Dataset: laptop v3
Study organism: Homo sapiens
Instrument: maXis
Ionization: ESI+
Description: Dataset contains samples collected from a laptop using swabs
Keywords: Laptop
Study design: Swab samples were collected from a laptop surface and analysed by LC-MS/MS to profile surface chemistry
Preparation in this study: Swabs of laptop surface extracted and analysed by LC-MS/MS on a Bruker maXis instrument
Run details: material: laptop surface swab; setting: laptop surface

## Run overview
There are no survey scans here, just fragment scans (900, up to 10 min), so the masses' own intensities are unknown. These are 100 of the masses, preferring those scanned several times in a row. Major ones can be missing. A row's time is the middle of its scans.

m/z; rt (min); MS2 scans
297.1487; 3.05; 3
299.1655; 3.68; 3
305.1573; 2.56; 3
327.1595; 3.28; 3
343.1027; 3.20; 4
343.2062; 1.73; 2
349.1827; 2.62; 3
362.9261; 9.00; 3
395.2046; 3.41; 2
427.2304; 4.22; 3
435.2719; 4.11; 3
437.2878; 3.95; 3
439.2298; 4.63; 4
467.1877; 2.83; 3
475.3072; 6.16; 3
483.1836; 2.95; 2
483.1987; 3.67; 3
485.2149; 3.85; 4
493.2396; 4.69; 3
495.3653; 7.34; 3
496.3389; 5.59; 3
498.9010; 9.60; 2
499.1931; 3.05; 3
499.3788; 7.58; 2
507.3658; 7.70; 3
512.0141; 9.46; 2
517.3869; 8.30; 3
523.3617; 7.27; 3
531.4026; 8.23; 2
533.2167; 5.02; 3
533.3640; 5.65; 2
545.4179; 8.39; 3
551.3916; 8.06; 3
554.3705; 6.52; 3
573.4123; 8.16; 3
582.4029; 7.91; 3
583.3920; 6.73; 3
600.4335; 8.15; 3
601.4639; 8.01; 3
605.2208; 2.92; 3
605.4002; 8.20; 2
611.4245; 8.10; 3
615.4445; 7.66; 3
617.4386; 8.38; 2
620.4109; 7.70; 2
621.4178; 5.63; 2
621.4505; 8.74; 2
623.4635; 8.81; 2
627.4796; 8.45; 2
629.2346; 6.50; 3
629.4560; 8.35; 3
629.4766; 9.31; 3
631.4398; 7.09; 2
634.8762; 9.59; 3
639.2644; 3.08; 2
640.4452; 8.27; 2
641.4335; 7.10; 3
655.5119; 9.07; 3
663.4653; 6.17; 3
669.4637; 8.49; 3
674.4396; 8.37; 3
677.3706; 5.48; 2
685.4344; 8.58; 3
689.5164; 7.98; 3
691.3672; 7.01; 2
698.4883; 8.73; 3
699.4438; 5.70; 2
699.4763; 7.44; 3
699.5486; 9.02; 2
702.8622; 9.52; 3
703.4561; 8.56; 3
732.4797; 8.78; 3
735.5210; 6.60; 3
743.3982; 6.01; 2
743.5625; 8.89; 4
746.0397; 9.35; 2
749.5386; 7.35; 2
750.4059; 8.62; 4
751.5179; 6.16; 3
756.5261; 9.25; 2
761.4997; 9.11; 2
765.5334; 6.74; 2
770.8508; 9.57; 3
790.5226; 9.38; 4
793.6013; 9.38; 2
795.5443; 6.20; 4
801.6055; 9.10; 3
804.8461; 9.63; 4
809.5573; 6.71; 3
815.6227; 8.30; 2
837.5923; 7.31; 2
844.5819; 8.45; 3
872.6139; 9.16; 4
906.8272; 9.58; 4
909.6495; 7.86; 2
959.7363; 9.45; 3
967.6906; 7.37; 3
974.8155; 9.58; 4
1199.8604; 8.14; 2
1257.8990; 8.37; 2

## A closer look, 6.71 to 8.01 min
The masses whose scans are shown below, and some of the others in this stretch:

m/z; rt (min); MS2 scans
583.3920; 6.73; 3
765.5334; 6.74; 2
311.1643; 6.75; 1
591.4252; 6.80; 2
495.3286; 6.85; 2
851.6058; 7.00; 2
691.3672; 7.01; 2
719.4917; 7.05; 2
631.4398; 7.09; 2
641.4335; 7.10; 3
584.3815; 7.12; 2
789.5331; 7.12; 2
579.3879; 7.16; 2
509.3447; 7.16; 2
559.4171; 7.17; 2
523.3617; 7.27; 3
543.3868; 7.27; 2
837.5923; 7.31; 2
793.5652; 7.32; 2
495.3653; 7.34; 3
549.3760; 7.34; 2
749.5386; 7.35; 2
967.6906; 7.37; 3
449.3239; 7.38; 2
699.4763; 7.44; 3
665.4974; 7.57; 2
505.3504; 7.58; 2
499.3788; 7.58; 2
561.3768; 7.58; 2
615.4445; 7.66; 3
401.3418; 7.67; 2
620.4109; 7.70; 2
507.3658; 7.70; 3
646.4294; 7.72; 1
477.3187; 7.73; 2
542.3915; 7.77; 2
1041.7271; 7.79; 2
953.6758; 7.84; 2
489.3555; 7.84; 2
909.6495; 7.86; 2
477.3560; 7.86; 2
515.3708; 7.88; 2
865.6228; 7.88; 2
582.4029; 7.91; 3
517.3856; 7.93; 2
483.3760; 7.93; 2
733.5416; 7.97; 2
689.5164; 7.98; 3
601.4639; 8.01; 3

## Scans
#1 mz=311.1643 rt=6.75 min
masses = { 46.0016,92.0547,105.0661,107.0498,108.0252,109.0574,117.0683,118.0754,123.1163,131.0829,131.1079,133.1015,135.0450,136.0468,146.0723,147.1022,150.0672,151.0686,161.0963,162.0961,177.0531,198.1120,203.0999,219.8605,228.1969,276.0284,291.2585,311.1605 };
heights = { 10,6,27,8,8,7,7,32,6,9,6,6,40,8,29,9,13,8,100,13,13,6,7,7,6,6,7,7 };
Tentatively Avobenzone, COc1ccc(C(=O)CC(=O)c2ccc(C(C)(C)C)cc2)cc1 (C20H22O3, [M+H]+).
Fragment ions: 107.0498 C7H7O+; 123.1163 C9H15+; 133.1015 C10H13+; 135.0450 C8H7O2+; 146.0723 C10H10O+•; 147.1022 C7H15O3+; 150.0672 C9H10O2+•; 161.0963 C11H13O+; 311.1605 C20H23O3+ (precursor)
Candidates for C20H22O3 [M+H]+, with the chance of each: 58% Avobenzone, COc1ccc(C(=O)CC(=O)c2ccc(C(C)(C)C)cc2)cc1; 3% COc1ccc(C(O)=CC(=O)c2ccc(C(C)(C)C)cc2)cc1; 39% other

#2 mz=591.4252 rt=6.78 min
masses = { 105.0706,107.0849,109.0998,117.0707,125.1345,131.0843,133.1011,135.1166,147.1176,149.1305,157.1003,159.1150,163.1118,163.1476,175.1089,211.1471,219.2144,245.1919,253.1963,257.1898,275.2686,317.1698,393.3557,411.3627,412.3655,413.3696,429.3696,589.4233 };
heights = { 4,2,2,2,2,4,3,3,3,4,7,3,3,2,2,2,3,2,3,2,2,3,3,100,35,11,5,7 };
Ion C35H59O7+, likely [M+H]+ of C35H58O7; structure open.
Fragment ions: 157.1003 C12H13+; 411.3627 C29H47O+
Candidates for C35H58O7 [M+H]+, with the chance of each: 47% CCC(CCC(C)C1CCC2C3C(=O)C=C4CC(OC5OC(CO)C(O)C(O)C5O)CCC4(C)C3CCC12C)C(C)C; 53% other

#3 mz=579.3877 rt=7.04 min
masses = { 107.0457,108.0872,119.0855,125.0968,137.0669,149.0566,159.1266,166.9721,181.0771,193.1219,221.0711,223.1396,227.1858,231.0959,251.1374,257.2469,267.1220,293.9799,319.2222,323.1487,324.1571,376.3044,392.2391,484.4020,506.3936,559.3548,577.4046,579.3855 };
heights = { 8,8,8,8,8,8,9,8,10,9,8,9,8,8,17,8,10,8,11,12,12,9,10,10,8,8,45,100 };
Fragments with one fitting formula: 125.0968 C8H13O+, 119.0855 C9H11+.

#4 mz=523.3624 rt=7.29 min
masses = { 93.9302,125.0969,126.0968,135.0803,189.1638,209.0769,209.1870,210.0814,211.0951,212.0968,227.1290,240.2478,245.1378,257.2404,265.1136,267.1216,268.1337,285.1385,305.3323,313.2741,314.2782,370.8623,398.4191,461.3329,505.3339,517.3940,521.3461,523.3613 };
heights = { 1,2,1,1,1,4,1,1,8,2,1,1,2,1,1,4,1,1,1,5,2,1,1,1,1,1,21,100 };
Composition C28H52NaO7+; not identified further.

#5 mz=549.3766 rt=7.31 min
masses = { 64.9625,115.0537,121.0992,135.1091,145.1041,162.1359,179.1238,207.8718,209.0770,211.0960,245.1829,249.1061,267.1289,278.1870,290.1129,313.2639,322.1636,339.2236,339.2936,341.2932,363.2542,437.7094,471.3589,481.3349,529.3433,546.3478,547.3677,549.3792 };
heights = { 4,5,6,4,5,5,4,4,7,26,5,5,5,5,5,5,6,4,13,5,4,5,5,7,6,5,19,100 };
Fragments with one fitting formula: 115.0537 C9H7+.

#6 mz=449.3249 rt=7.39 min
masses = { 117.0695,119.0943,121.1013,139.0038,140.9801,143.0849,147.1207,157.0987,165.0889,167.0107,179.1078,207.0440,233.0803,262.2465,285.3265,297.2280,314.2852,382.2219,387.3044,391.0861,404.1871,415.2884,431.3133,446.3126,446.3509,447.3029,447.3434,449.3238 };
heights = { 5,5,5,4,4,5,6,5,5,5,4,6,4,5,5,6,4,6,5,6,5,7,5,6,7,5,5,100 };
Ion formula probably C27H45O5+.

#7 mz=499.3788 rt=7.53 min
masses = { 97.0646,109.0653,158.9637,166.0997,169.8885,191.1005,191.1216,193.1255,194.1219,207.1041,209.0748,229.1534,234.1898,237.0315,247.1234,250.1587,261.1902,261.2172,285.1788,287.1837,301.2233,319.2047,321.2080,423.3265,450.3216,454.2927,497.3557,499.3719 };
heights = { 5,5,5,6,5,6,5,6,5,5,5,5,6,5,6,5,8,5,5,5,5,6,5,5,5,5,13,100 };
Ion formula probably C30H52NaO4+. This scan alone may not settle the call.

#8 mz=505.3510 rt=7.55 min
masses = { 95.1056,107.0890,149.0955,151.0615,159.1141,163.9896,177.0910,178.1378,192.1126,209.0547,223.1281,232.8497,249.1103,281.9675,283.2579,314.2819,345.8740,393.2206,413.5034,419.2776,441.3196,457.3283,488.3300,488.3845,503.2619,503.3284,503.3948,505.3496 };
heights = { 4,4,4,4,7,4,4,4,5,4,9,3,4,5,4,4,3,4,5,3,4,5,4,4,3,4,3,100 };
Ion formula probably C30H49O6+. This scan alone may not settle the call.

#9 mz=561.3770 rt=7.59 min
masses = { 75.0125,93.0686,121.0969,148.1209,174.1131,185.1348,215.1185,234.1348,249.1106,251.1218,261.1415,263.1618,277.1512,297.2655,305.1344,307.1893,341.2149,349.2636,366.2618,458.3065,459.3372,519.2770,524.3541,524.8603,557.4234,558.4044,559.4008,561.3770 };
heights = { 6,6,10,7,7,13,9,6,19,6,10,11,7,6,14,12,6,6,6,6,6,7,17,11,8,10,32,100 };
Fragments with one fitting formula: 174.1131 C8H16NO3+, 121.0969 C4H13N2O2+.

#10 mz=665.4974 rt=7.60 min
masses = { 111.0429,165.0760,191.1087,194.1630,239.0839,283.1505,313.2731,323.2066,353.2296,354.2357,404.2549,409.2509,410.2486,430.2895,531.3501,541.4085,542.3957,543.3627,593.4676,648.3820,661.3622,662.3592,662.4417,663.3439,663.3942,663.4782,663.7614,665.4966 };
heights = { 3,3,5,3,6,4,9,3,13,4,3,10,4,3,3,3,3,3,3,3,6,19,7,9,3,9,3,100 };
Unassigned.

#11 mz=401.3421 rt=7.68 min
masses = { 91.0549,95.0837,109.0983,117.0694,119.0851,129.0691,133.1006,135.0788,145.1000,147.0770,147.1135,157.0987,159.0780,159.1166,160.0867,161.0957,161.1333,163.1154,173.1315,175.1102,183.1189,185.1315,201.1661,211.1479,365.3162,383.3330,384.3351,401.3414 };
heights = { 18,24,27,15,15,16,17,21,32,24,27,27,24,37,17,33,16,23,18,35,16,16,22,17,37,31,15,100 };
Composition C27H45O2+; not identified further. This scan alone may not settle the call.

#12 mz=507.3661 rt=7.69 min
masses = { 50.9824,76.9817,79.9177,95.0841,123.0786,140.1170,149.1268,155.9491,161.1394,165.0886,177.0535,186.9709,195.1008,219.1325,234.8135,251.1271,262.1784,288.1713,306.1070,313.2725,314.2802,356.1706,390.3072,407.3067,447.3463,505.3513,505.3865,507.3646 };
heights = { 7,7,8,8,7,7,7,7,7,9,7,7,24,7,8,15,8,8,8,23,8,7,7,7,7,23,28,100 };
Neutral losses: C2H4O2 to 447.3463. Fragments with one fitting formula: 161.1394 C6H17N4O+.

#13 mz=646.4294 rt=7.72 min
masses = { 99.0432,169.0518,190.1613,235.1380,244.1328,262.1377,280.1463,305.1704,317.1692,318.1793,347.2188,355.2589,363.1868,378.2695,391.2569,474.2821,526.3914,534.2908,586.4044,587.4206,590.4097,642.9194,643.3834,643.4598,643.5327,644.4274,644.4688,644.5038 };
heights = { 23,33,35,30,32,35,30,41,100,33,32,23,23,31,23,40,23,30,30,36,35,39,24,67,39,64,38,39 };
Unassigned.

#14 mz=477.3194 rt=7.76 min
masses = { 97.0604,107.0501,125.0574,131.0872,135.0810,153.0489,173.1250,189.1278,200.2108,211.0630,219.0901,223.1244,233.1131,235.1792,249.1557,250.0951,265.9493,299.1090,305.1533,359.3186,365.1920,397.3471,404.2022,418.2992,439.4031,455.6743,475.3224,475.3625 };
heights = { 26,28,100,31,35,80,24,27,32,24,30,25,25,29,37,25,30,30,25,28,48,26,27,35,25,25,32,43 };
Ion formula probably C28H45O6+. This scan alone may not settle the call. Much of the strong signal is not assigned to this ion.

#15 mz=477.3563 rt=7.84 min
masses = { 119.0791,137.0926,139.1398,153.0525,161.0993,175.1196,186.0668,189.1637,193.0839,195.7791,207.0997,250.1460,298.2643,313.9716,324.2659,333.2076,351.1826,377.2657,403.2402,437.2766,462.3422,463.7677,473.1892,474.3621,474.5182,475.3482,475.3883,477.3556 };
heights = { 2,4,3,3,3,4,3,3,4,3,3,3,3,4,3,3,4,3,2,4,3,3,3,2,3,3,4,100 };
Ion formula probably C29H49O5+. This scan alone may not settle the call.

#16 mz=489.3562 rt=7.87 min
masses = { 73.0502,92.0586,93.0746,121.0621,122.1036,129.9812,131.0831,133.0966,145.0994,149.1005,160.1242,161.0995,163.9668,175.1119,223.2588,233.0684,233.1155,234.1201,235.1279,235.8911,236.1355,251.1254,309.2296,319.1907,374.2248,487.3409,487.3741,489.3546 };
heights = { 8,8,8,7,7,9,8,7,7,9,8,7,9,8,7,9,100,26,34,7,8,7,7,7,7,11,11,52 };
Ion formula probably C30H49O5+.

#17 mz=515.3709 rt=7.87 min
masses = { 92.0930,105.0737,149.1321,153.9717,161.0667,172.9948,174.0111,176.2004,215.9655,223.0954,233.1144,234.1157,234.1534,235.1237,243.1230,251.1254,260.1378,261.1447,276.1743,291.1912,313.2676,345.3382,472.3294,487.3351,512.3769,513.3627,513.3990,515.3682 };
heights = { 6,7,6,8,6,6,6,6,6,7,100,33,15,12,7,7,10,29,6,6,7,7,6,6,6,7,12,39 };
Fragments with one fitting formula: 149.1321 C11H17+.

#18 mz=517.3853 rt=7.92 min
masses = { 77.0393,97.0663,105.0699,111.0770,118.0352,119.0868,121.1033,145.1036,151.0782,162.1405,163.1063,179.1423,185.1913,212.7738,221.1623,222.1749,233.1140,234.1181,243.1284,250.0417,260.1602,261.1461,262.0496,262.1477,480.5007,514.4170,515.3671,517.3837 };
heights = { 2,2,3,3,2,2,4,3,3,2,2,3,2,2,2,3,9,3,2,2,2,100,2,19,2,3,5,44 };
Ion C30H54NaO5+, likely [M+Na]+ of C30H54O5; structure open.
Fragment ions: 233.1140 C12H18NaO3+; 261.1461 C14H22NaO3+; 517.3837 C30H54NaO5+ (precursor)

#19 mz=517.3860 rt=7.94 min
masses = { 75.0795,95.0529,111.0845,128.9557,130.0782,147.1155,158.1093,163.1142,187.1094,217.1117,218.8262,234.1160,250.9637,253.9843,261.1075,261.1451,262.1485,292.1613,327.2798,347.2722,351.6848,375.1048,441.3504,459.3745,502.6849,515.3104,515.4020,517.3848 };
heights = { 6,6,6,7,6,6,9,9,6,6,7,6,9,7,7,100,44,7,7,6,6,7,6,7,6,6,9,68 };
Ion C30H54NaO5+, likely [M+Na]+ of C30H54O5; structure open. This scan alone may not settle the call.
Fragment ions: 75.0795 C4H11O+; 187.1094 C11H16NaO+; 261.1451 C14H22NaO3+; 517.3848 C30H54NaO5+ (precursor)

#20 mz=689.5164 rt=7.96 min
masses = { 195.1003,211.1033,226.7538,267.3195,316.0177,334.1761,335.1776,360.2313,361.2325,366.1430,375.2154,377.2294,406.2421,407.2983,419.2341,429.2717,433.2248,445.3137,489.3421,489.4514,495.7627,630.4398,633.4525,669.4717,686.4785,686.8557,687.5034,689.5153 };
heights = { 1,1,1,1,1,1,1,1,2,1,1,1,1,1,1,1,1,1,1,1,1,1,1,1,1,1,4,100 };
Neutral losses: C4H8 to 633.4525, C3H9N to 630.4398.

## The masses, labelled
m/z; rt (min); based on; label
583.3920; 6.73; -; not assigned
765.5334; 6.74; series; likely an ethoxylated polymer, in a series with steps of C2H4O
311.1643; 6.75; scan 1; tentatively Avobenzone, C20H22O3 [M+H]+
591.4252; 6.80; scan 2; probably C35H58O7 [M+H]+
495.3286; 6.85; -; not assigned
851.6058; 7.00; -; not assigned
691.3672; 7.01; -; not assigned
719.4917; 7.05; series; likely an ethoxylated polymer, in a series with steps of C2H4O
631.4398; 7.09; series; likely an ethoxylated polymer, in a series with steps of C2H4O
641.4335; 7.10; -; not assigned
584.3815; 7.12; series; likely an ethoxylated polymer, in a series with steps of C2H4O
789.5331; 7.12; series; likely an ethoxylated polymer, in a series with steps of C2H4O
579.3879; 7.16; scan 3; not assigned
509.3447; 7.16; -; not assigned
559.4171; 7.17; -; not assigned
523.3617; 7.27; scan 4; probably C28H52NaO7+
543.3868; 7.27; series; likely an ethoxylated polymer, in a series with steps of C2H4O
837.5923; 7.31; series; likely an ethoxylated polymer, in a series with steps of C2H4O
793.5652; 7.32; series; likely an ethoxylated polymer, in a series with steps of C2H4O
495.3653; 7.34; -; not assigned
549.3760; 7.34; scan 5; not assigned
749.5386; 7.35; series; likely an ethoxylated polymer, in a series with steps of C2H4O
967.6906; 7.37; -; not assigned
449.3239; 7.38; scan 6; tentatively C27H45O5+
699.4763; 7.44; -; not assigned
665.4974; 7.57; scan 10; not assigned
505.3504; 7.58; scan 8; tentatively C30H49O6+
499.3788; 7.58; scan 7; tentatively C30H52NaO4+
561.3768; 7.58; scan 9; not assigned
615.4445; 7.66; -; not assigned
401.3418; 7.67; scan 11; probably C27H45O2+
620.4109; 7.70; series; likely an ethoxylated polymer, in a series with steps of C2H4O
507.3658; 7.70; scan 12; not assigned
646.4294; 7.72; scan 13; not assigned
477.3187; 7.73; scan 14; tentatively C28H45O6+ (the spectrum may be mixed)
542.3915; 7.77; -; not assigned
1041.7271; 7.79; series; likely an ethoxylated polymer, in a series with steps of C2H4O
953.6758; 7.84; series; likely an ethoxylated polymer, in a series with steps of C2H4O
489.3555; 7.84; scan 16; tentatively C30H49O5+
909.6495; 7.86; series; likely an ethoxylated polymer, in a series with steps of C2H4O
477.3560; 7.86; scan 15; tentatively C29H49O5+
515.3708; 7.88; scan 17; not assigned
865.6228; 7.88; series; likely an ethoxylated polymer, in a series with steps of C2H4O
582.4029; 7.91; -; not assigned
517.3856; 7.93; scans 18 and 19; probably C30H54O5 [M+Na]+
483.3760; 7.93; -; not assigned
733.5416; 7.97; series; likely an ethoxylated polymer, in a series with steps of C2H4O
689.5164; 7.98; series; likely an ethoxylated polymer, in a series with steps of C2H4O
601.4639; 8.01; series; likely an ethoxylated polymer, in a series with steps of C2H4O